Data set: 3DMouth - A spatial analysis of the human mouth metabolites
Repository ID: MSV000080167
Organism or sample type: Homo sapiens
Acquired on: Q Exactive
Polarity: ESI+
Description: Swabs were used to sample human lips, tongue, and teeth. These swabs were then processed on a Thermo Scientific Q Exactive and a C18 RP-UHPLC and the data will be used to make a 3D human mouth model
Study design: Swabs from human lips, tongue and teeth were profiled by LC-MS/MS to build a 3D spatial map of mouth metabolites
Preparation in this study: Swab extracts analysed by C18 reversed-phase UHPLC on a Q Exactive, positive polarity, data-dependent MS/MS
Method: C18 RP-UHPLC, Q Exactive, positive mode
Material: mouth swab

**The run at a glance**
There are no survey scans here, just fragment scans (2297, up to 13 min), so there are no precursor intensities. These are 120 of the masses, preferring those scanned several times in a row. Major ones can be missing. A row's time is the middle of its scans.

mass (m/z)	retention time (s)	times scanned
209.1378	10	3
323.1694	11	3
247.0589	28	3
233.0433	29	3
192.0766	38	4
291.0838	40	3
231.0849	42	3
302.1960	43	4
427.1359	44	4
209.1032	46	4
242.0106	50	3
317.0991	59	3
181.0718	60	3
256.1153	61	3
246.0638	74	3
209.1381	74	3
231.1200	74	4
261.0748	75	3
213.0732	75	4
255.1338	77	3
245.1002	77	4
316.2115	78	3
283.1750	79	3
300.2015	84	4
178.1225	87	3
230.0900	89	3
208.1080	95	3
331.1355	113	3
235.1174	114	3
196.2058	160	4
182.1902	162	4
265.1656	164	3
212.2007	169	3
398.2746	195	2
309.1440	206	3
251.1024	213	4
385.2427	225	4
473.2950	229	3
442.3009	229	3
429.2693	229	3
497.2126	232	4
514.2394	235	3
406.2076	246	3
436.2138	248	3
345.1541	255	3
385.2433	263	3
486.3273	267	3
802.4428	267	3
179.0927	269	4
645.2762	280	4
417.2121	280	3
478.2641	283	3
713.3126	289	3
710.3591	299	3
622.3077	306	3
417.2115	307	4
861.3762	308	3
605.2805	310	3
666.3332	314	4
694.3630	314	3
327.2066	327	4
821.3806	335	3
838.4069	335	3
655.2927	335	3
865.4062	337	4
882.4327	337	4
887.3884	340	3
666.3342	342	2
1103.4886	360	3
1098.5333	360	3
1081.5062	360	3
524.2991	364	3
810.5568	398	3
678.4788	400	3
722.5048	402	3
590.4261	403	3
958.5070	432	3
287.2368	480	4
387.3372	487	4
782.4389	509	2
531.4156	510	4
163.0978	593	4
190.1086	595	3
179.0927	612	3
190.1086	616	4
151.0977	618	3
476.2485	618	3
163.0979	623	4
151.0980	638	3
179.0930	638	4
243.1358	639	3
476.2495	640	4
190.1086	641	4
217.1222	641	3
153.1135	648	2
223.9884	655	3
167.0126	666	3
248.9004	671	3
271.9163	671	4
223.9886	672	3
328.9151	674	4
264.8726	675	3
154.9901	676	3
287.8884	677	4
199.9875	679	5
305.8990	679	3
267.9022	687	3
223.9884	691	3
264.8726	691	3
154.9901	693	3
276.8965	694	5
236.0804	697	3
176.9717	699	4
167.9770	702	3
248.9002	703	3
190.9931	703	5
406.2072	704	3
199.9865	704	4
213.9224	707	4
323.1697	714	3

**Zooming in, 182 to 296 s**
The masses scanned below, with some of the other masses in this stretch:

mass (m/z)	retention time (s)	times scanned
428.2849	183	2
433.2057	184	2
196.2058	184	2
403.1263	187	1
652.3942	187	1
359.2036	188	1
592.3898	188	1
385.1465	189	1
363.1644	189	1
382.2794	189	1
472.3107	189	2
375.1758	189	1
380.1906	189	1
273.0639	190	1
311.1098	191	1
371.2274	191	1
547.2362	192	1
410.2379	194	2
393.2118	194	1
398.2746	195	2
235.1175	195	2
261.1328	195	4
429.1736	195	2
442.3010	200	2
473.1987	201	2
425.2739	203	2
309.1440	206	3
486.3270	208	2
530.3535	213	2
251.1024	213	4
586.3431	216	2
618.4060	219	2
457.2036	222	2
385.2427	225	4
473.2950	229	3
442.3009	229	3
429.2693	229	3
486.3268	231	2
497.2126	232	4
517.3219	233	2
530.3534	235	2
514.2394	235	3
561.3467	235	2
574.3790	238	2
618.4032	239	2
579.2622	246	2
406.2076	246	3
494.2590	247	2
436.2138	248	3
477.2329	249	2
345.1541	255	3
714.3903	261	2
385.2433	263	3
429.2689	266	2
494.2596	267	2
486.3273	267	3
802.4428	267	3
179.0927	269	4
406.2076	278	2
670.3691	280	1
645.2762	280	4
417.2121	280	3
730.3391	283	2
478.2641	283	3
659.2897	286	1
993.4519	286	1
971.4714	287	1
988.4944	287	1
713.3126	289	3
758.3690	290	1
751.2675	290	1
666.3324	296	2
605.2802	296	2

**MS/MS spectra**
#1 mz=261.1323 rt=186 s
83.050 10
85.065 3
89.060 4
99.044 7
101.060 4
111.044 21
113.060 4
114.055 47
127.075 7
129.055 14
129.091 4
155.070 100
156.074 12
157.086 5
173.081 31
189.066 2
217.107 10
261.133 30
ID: Tentative composition C12H21O6+.
Peaks:
- m/z 261.133 C12H21O6+ (precursor)
- m/z 217.107 C10H17O5+ loss of C2H4O
- m/z 157.086 C8H13O3+ loss of C4H8O3
- m/z 129.091 C7H13O2+ loss of C5H8O4
- m/z 129.055 C6H9O3+ loss of C6H12O3
- m/z 127.075 C7H11O2+ loss of C5H10O4
- m/z 111.044 C6H7O2+ loss of C6H14O4
- m/z 101.060 C5H9O2+ loss of C7H12O4
- m/z 99.044 C5H7O2+ loss of C7H14O4
- m/z 89.060 C4H9O2+ loss of C8H12O4
- m/z 83.050 C5H7O+ loss of C7H14O5

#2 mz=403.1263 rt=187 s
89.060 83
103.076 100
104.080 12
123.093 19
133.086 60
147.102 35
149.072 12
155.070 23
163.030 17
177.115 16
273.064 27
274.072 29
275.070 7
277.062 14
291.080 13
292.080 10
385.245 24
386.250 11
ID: Tentative formulas, best first: C21H20N2NaO5+ 0.24. By mass alone: 123.093 C7H11N2+, 89.060 C4H9O2+. Often a marker: 89.060 (polyethylene glycol unit); isomers are possible.

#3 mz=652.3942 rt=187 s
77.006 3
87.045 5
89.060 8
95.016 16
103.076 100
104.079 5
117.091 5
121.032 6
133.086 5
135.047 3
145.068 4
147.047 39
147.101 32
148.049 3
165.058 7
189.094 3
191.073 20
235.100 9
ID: Tentative composition C28H62NO13S+.
Peaks:
- m/z 235.100 C10H19O4S+
- m/z 191.073 C8H15O3S+
- m/z 165.058 C6H13O3S+
- m/z 147.101 C7H15O3+
- m/z 147.047 C6H11O2S+
- m/z 121.032 C4H9O2S+
- m/z 117.091 C6H13O2+
- m/z 103.076 C5H11O2+
- m/z 95.016 C2H7O2S+
- m/z 89.060 C4H9O2+
- m/z 87.045 C4H7O2+

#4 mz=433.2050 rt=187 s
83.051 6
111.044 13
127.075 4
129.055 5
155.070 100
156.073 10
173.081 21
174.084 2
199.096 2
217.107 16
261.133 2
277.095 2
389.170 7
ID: [M+H]+ of C20H32O10; best candidate, uncertain: 1,4,7,14,17,20-hexaoxacyclohexacosane-8,13,21,26-tetrone, O=C1CCCCC(=O)OCCOCCOC(=O)CCCCC(=O)OCCOCCO1. Class: Carboxylic acids and derivatives.
Peaks:
- m/z 217.107 C10H17O5+
- m/z 129.055 C6H9O3+
- m/z 127.075 C7H11O2+
- m/z 111.044 C6H7O2+
- m/z 83.051 C5H7O+
Ranked candidates for C20H32O10 [M+H]+:
- 0.66 1,4,7,14,17,20-hexaoxacyclohexacosane-8,13,21,26-tetrone, O=C1CCCCC(=O)OCCOCCOC(=O)CCCCC(=O)OCCOCCO1
- 0.34 none of these

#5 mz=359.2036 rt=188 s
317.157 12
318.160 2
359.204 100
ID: Ion C16H32NaO7+, likely [M+Na]+ of C16H32O7; structure open. This scan alone may not settle the call.
Peaks:
- m/z 359.204 C16H32NaO7+ (precursor)
- m/z 317.157 C13H26NaO7+ loss of C3H6
Ranked candidates for C16H32O7 [M+Na]+:
- 0.20 C=CCOCCOCCOCCOCCOCCOCCOC
- 0.80 none of these

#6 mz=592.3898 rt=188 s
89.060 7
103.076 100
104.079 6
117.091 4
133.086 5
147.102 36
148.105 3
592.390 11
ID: [M+NH4]+ of C26H54O13; best candidate, uncertain: COCCOCCOCCOCCOCCOCCOCCOCCOCCOCCOCCOCCOC. Class: Organooxygen compounds.
Peaks:
- m/z 592.390 C26H58NO13+ (precursor)
- m/z 147.102 C7H15O3+
- m/z 103.076 C5H11O2+
- m/z 89.060 C4H9O2+
Ranked candidates for C26H54O13 [M+NH4]+:
- 0.58 COCCOCCOCCOCCOCCOCCOCCOCCOCCOCCOCCOCCOC
- 0.42 none of these

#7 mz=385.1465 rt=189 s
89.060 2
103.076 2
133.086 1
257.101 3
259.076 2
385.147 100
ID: [M+Na]+ of C16H26O9; best candidate, uncertain: O=C(O)CCCCC(=O)OCCOCCOC(=O)CCCCC(=O)O. Class: Carboxylic acids and derivatives. Another ion of the same compound would help confirm this.
Peaks:
- m/z 385.147 C16H26NaO9+ (precursor)
- m/z 103.076 C5H11O2+
- m/z 89.060 C4H9O2+

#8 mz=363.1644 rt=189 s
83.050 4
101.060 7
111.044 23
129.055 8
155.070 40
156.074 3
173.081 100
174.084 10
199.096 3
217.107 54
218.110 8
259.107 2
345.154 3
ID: Appears at about the same time as scan 7, and together they fit one molecule, C16H26O9, as [M+Na]+ there and [M+H]+ here. [M+H]+ of C16H26O9; best candidate, uncertain: O=C(O)CCCCC(=O)OCCOCCOC(=O)CCCCC(=O)O. Class: Carboxylic acids and derivatives.
Peaks:
- m/z 217.107 C10H17O5+ loss of C6H10O4
- m/z 129.055 C6H9O3+
- m/z 111.044 C6H7O2+
- m/z 101.060 C5H9O2+
Ranked candidates for C16H26O9 [M+H]+:
- 0.57 O=C(O)CCCCC(=O)OCCOCCOC(=O)CCCCC(=O)O
- 0.43 none of these

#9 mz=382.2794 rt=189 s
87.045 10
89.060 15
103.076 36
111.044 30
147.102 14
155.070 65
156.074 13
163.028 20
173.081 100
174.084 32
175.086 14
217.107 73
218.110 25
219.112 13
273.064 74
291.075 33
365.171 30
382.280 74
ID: By mass alone: 89.060 C4H9O2+, 87.045 C4H7O2+.

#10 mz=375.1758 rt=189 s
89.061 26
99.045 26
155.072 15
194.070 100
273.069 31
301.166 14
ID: Comes out with scan 5, and the two masses fit one molecule, C16H32O7, as [M+Na]+ there and [M+K]+ here. The ion is then C16H32KO7+.
Peaks:
- m/z 99.045 C5H7O2+
- m/z 89.061 C4H9O2+

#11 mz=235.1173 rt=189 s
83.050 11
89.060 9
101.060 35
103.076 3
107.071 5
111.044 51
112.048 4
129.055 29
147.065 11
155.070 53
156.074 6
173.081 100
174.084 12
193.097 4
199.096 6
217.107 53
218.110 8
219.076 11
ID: [M+H]+ of C10H18O6; a weak lead is 6-[2-(2-hydroxyethoxy)ethoxy]-6-oxohexanoic acid, O=C(O)CCCCC(=O)OCCOCCO or something close to it. Class: Hydroxy acids and derivatives.
Peaks:
- m/z 217.107 C10H17O5+ loss of H2O
- m/z 199.096 C10H15O4+ loss of 2 H2O
- m/z 147.065 C6H11O4+ loss of C4H8O2
- m/z 129.055 C6H9O3+ loss of C4H10O3
- m/z 111.044 C6H7O2+
- m/z 107.071 C4H11O3+ loss of C6H8O3
- m/z 101.060 C5H9O2+ loss of C5H10O4
- m/z 89.060 C4H9O2+ loss of C6H10O4
- m/z 83.050 C5H7O+ loss of C5H12O5
Ranked candidates for C10H18O6 [M+H]+:
- 0.33 6-[2-(2-hydroxyethoxy)ethoxy]-6-oxohexanoic acid, O=C(O)CCCCC(=O)OCCOCCO
- 0.18 bis(2-hydroxyethyl) hexanedioate, O=C(CCCCC(=O)OCCO)OCCO
- 0.49 none of these

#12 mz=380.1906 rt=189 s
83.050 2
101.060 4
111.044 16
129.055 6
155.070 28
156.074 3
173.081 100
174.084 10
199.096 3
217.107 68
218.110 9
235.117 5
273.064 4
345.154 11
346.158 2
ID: Comes out with scan 7, and together they fit one molecule, C16H26O9, as [M+Na]+ there and [M+NH4]+ here. [M+NH4]+ of C16H26O9, probably O=C(O)CCCCC(=O)OCCOCCOC(=O)CCCCC(=O)O. Class: Carboxylic acids and derivatives.
Peaks:
- m/z 345.154 C16H25O8+ loss of H2O + NH3
- m/z 235.117 C10H19O6+ (*OCCOCCOC(=O)CCCCC(=O)O)
- m/z 217.107 C10H17O5+ (*CCOCCOC(=O)CCCCC(=O)O)
- m/z 129.055 C6H9O3+ (*C(=O)CCCCC(=O)O)
- m/z 111.044 C6H7O2+
- m/z 101.060 C5H9O2+ (*CCCCC(=O)O)
Ranked candidates for C16H26O9 [M+NH4]+:
- 0.78 O=C(O)CCCCC(=O)OCCOCCOC(=O)CCCCC(=O)O
- 0.22 none of these

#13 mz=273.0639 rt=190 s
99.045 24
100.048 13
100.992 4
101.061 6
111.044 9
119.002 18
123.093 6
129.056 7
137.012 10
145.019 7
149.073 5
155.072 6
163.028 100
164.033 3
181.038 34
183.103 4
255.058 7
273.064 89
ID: Tentative formulas, best first: C9H11ClFN6O+ 0.51. If right, neutral C9H10ClFN6O, [M+H]+. Assuming C9H11ClFN6O+: assigned product ions: 255.058 C9H9ClFN6+, 129.056 C4H6FN4+, 123.093 C7H11N2+, 119.002 C3H4ClN2O+.

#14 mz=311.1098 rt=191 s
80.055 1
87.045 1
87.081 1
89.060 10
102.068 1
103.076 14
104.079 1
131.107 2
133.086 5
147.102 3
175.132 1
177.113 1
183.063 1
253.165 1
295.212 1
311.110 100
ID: Ion C13H20NaO7+, likely [M+Na]+ of C13H20O7; structure open. Another ion of the same compound would help confirm this.
Peaks:
- m/z 311.110 C13H20NaO7+ (precursor)
- m/z 183.063 C7H12NaO4+ loss of C6H8O3
- m/z 177.113 C8H17O4+ loss of C5H3NaO3
- m/z 147.102 C7H15O3+ loss of C6H5NaO4
- m/z 131.107 C7H15O2+ loss of C6H5NaO5
- m/z 103.076 C5H11O2+
- m/z 89.060 C4H9O2+
- m/z 87.081 C5H11O+
- m/z 87.045 C4H7O2+

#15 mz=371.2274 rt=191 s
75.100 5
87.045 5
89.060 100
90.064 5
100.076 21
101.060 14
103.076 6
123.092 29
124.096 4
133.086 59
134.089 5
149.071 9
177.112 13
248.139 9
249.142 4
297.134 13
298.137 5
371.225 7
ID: [M+H]+ of C16H34O9; best candidate, uncertain: Octaethylene glycol, OCCOCCOCCOCCOCCOCCOCCOCCO.
Peaks:
- m/z 371.225 C16H35O9+ (precursor)
- m/z 177.112 C8H17O4+ loss of C8H18O5
- m/z 103.076 C5H11O2+
- m/z 101.060 C5H9O2+
- m/z 89.060 C4H9O2+
- m/z 87.045 C4H7O2+
Ranked candidates for C16H34O9 [M+H]+:
- 0.54 Octaethylene glycol, OCCOCCOCCOCCOCCOCCOCCOCCO
- 0.46 none of these

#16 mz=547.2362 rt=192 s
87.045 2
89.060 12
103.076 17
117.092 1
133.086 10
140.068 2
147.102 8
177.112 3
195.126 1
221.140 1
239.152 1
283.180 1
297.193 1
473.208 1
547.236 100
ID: Ion C23H40NaO13+, likely [M+Na]+ of C23H40O13; structure open. Another ion of the same compound would help confirm this.
Peaks:
- m/z 547.236 C23H40NaO13+ (precursor)
- m/z 473.208 C22H33O11+
- m/z 177.112 C8H17O4+
- m/z 147.102 C7H15O3+
- m/z 117.092 C6H13O2+
- m/z 103.076 C5H11O2+
- m/z 89.060 C4H9O2+
- m/z 87.045 C4H7O2+

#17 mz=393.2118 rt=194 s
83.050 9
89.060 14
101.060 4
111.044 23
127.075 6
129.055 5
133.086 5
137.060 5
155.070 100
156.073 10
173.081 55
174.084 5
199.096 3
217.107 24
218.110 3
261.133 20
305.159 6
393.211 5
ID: Elutes with scan 15, and together they fit one molecule, C16H34O9, as [M+H]+ there and [M+Na]+ here. Likely Octaethylene glycol, OCCOCCOCCOCCOCCOCCOCCOCCO or a close isomer (C16H34O9, [M+Na]+). Another ion of the same compound would help confirm this.
Peaks:
- m/z 393.211 C16H34NaO9+ (precursor)
- m/z 261.133 C10H22NaO6+ loss of C6H12O3
- m/z 217.107 C8H18NaO5+ loss of C8H16O4
- m/z 137.060 C8H9O2+
- m/z 129.055 C6H9O3+
- m/z 127.075 C7H11O2+
- m/z 111.044 C6H7O2+
- m/z 101.060 C5H9O2+
- m/z 89.060 C4H9O2+
- m/z 83.050 C5H7O+

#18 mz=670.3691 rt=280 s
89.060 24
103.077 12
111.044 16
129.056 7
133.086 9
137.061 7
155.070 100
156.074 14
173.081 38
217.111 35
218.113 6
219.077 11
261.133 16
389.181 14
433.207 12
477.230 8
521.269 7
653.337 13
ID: Tentative composition C30H56NO15+. This scan alone may not settle the call.
Peaks:
- m/z 653.337 C30H53O15+ loss of NH3
- m/z 477.230 C22H37O11+ loss of C8H19NO4
- m/z 433.207 C20H33O10+
- m/z 389.181 C18H29O9+
- m/z 261.133 C12H21O6+
- m/z 137.061 C8H9O2+
- m/z 129.056 C6H9O3+
- m/z 111.044 C6H7O2+
- m/z 103.077 C5H11O2+
- m/z 89.060 C4H9O2+

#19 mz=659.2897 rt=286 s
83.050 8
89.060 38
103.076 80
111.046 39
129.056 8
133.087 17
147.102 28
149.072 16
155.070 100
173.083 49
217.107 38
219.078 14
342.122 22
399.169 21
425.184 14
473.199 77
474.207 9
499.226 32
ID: Tentative composition C29H48NaO15+.
Peaks:
- m/z 425.184 C21H29O9+
- m/z 399.169 C19H27O9+
- m/z 147.102 C7H15O3+
- m/z 129.056 C6H9O3+
- m/z 111.046 C6H7O2+
- m/z 103.076 C5H11O2+
- m/z 89.060 C4H9O2+
- m/z 83.050 C5H7O+

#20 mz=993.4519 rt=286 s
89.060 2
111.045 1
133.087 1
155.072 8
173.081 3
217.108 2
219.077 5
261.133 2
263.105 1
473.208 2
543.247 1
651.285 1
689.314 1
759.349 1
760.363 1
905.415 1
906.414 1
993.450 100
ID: Ion C44H74NaO23+, likely [M+Na]+ of C44H74O23; structure open. Another ion of the same compound would help confirm this.
Peaks:
- m/z 993.450 C44H74NaO23+ (precursor)
- m/z 689.314 C25H53O21+
- m/z 219.077 C14H12NaO+
- m/z 217.108 C10H17O5+
- m/z 111.045 C6H7O2+
- m/z 89.060 C4H9O2+

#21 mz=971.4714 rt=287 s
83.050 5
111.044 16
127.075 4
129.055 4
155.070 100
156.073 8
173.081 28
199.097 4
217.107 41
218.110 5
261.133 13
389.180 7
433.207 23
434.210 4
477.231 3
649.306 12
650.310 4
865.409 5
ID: Elutes with scan 20, and together they fit one molecule, C44H74O23, as [M+Na]+ there and [M+H]+ here. So this ion is probably C44H75O23+.
Peaks:
- m/z 865.409 C40H65O20+ loss of C4H10O3
- m/z 649.306 C30H49O15+
- m/z 261.133 C12H21O6+
- m/z 217.107 C10H17O5+
- m/z 129.055 C6H9O3+
- m/z 111.044 C6H7O2+
- m/z 83.050 C5H7O+

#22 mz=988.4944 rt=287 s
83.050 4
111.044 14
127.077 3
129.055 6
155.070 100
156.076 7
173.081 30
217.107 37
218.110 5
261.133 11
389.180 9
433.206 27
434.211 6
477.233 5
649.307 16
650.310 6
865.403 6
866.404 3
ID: Appears at about the same time as scan 20, and together they fit one molecule, C44H74O23, as [M+Na]+ there and [M+NH4]+ here. So this ion is probably C44H78NO23+.
Peaks:
- m/z 649.307 C30H49O15+
- m/z 389.180 C18H29O9+
- m/z 261.133 C12H21O6+
- m/z 217.107 C10H17O5+
- m/z 129.055 C6H9O3+
- m/z 111.044 C6H7O2+
- m/z 83.050 C5H7O+

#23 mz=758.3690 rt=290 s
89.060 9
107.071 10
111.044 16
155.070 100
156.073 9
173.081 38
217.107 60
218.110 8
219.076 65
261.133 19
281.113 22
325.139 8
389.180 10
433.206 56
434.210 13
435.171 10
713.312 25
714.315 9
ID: Mass differences fit C2H7N to 713.312. By mass alone: 107.071 C4H11O3+, 89.060 C4H9O2+.

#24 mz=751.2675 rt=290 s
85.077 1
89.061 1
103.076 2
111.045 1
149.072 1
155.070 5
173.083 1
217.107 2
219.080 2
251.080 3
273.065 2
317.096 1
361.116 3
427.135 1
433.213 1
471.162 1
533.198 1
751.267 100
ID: By mass alone: 89.061 C4H9O2+, 85.077 C4H9N2+. Often a marker: 89.061 (polyethylene glycol unit); isomers are possible.

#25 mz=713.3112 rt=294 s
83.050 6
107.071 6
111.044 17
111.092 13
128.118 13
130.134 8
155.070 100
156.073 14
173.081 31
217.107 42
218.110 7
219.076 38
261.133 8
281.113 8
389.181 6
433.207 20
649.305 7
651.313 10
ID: Tentative formulas, best first: C38H45N6O6S+ 0.20. By mass alone: 130.134 C6H16N3+, 107.071 C4H11O3+.

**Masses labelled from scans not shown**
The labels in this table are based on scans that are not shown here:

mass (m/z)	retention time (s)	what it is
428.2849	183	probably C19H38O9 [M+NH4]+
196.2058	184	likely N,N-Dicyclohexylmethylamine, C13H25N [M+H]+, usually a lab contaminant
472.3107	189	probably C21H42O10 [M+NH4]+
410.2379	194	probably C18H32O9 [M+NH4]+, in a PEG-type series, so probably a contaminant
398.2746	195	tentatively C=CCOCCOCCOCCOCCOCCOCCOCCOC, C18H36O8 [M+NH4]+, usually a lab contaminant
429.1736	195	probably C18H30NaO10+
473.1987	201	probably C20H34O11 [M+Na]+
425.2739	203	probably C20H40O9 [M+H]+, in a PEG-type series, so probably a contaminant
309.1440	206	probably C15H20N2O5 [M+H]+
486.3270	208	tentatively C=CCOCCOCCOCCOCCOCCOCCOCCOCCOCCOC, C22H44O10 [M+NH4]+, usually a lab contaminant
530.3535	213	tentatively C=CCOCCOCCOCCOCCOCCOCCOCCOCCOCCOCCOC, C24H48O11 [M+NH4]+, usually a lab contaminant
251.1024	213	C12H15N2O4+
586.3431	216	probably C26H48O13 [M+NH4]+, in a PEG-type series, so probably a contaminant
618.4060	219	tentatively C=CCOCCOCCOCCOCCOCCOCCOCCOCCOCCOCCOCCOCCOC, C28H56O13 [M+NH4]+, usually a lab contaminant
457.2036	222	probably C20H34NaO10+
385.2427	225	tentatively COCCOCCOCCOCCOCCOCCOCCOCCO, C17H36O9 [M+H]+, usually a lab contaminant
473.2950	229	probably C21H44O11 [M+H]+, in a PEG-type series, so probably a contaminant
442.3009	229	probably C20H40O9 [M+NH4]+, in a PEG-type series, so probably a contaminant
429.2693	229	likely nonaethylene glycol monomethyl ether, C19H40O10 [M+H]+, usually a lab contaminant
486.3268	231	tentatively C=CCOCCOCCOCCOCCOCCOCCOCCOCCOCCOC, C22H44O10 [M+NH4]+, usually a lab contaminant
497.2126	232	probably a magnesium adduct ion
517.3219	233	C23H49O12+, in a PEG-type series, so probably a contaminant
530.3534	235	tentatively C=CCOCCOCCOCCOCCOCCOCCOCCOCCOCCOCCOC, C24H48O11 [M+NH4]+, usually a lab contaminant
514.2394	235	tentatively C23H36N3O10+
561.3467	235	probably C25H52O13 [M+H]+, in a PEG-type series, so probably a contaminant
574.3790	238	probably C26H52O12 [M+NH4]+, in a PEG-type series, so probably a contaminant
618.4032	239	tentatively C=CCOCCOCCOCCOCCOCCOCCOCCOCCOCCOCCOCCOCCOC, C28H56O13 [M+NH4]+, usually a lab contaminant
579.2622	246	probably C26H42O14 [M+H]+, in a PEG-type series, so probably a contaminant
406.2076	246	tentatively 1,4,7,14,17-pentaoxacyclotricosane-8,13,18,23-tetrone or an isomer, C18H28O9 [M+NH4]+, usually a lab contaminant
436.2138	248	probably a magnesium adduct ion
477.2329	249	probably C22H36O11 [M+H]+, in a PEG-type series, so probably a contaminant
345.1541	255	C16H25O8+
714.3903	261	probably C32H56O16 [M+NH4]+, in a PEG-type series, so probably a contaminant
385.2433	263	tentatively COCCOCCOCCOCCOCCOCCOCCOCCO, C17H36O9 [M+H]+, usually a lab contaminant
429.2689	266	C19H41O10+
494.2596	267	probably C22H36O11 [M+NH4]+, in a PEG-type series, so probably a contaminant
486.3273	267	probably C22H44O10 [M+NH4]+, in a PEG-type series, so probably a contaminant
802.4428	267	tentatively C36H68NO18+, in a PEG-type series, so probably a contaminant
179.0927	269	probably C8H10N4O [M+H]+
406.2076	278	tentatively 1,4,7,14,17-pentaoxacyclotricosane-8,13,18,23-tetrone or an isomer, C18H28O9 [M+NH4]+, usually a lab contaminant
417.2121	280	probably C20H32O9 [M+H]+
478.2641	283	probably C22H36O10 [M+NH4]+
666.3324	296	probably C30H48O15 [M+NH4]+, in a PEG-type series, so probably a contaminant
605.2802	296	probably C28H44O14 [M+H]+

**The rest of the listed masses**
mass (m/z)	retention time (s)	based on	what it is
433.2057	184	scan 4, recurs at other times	tentatively 1,4,7,14,17,20-hexaoxacyclohexacosane-8,13,21,26-tetrone, C20H32O10 [M+H]+, usually a lab contaminant (perhaps background, or a peak's tail)
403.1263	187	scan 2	no label
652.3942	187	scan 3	tentatively C28H62NO13S+, in a PEG-type series, so probably a contaminant
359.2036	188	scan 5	probably C16H32O7 [M+Na]+
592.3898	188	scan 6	tentatively COCCOCCOCCOCCOCCOCCOCCOCCOCCOCCOCCOCCOC, C26H54O13 [M+NH4]+, usually a lab contaminant
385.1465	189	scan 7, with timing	probably [M+Na]+ of the molecule that gives 380.1906 (likely O=C(O)CCCCC(=O)OCCOCCOC(=O)CCCCC(=O)O), usually a lab contaminant
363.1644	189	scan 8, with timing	probably [M+H]+ of the molecule that gives 380.1906 (likely O=C(O)CCCCC(=O)OCCOCCOC(=O)CCCCC(=O)O), usually a lab contaminant
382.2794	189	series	probably an ethoxylated polymer, in a series with steps of C2H4O
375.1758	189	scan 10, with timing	probably [M+K]+ of the molecule that gives 359.2036 (C16H32O7)
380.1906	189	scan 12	likely O=C(O)CCCCC(=O)OCCOCCOC(=O)CCCCC(=O)O, C16H26O9 [M+NH4]+, usually a lab contaminant
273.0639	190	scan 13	no label
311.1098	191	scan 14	probably C13H20O7 [M+Na]+
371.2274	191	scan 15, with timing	probably [M+H]+ of the molecule that gives 393.2118 (likely Octaethylene glycol or an isomer), usually a lab contaminant
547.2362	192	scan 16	probably C23H40O13 [M+Na]+
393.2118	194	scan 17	likely Octaethylene glycol or an isomer, C16H34O9 [M+Na]+, usually a lab contaminant
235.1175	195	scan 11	tentatively 6-[2-(2-hydroxyethoxy)ethoxy]-6-oxohexanoic acid or an isomer, C10H18O6 [M+H]+, usually a lab contaminant
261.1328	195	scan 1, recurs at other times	tentatively C12H21O6+ (perhaps background, or a peak's tail)
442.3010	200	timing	probably [M+NH4]+ of the molecule that gives 425.2739 (C20H40O9), in a PEG-type series, so probably a contaminant
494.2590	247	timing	probably [M+NH4]+ of the molecule that gives 477.2329 (C22H36O11), in a PEG-type series, so probably a contaminant
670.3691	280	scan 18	tentatively C30H56NO15+, in a PEG-type series, so probably a contaminant
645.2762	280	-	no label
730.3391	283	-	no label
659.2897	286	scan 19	tentatively C29H48NaO15+
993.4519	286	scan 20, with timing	probably [M+Na]+ of the molecule that gives 988.4944 (C44H74O23)
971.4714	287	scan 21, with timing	probably [M+H]+ of the molecule that gives 988.4944 (C44H74O23)
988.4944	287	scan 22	probably C44H74O23 [M+NH4]+
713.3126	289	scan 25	no label
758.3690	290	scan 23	no label
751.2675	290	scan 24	no label

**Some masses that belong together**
- At 188 s, 2 masses probably come from one molecule, C16H32O7: 359.2036 [M+Na]+ and 375.1758 [M+K]+.
- At 189 s, 3 masses probably come from one molecule, likely O=C(O)CCCCC(=O)OCCOCCOC(=O)CCCCC(=O)O (C16H26O9), usually a lab contaminant: 380.1906 [M+NH4]+, 363.1644 [M+H]+ and 385.1465 [M+Na]+.
- At 194 s, 2 masses probably come from one molecule, likely Octaethylene glycol or an isomer (C16H34O9), usually a lab contaminant: 393.2118 [M+Na]+ and 371.2274 [M+H]+.
- At 203 s, 2 masses probably come from one molecule, C20H40O9, in a PEG-type series, so probably a contaminant: 425.2739 [M+H]+ and 442.3010 [M+NH4]+.
- At 249 s, 2 masses probably come from one molecule, C22H36O11, in a PEG-type series, so probably a contaminant: 477.2329 [M+H]+ and 494.2590 [M+NH4]+.
- At 287 s, 3 masses probably come from one molecule, C44H74O23: 988.4944 [M+NH4]+, 971.4714 [M+H]+ and 993.4519 [M+Na]+.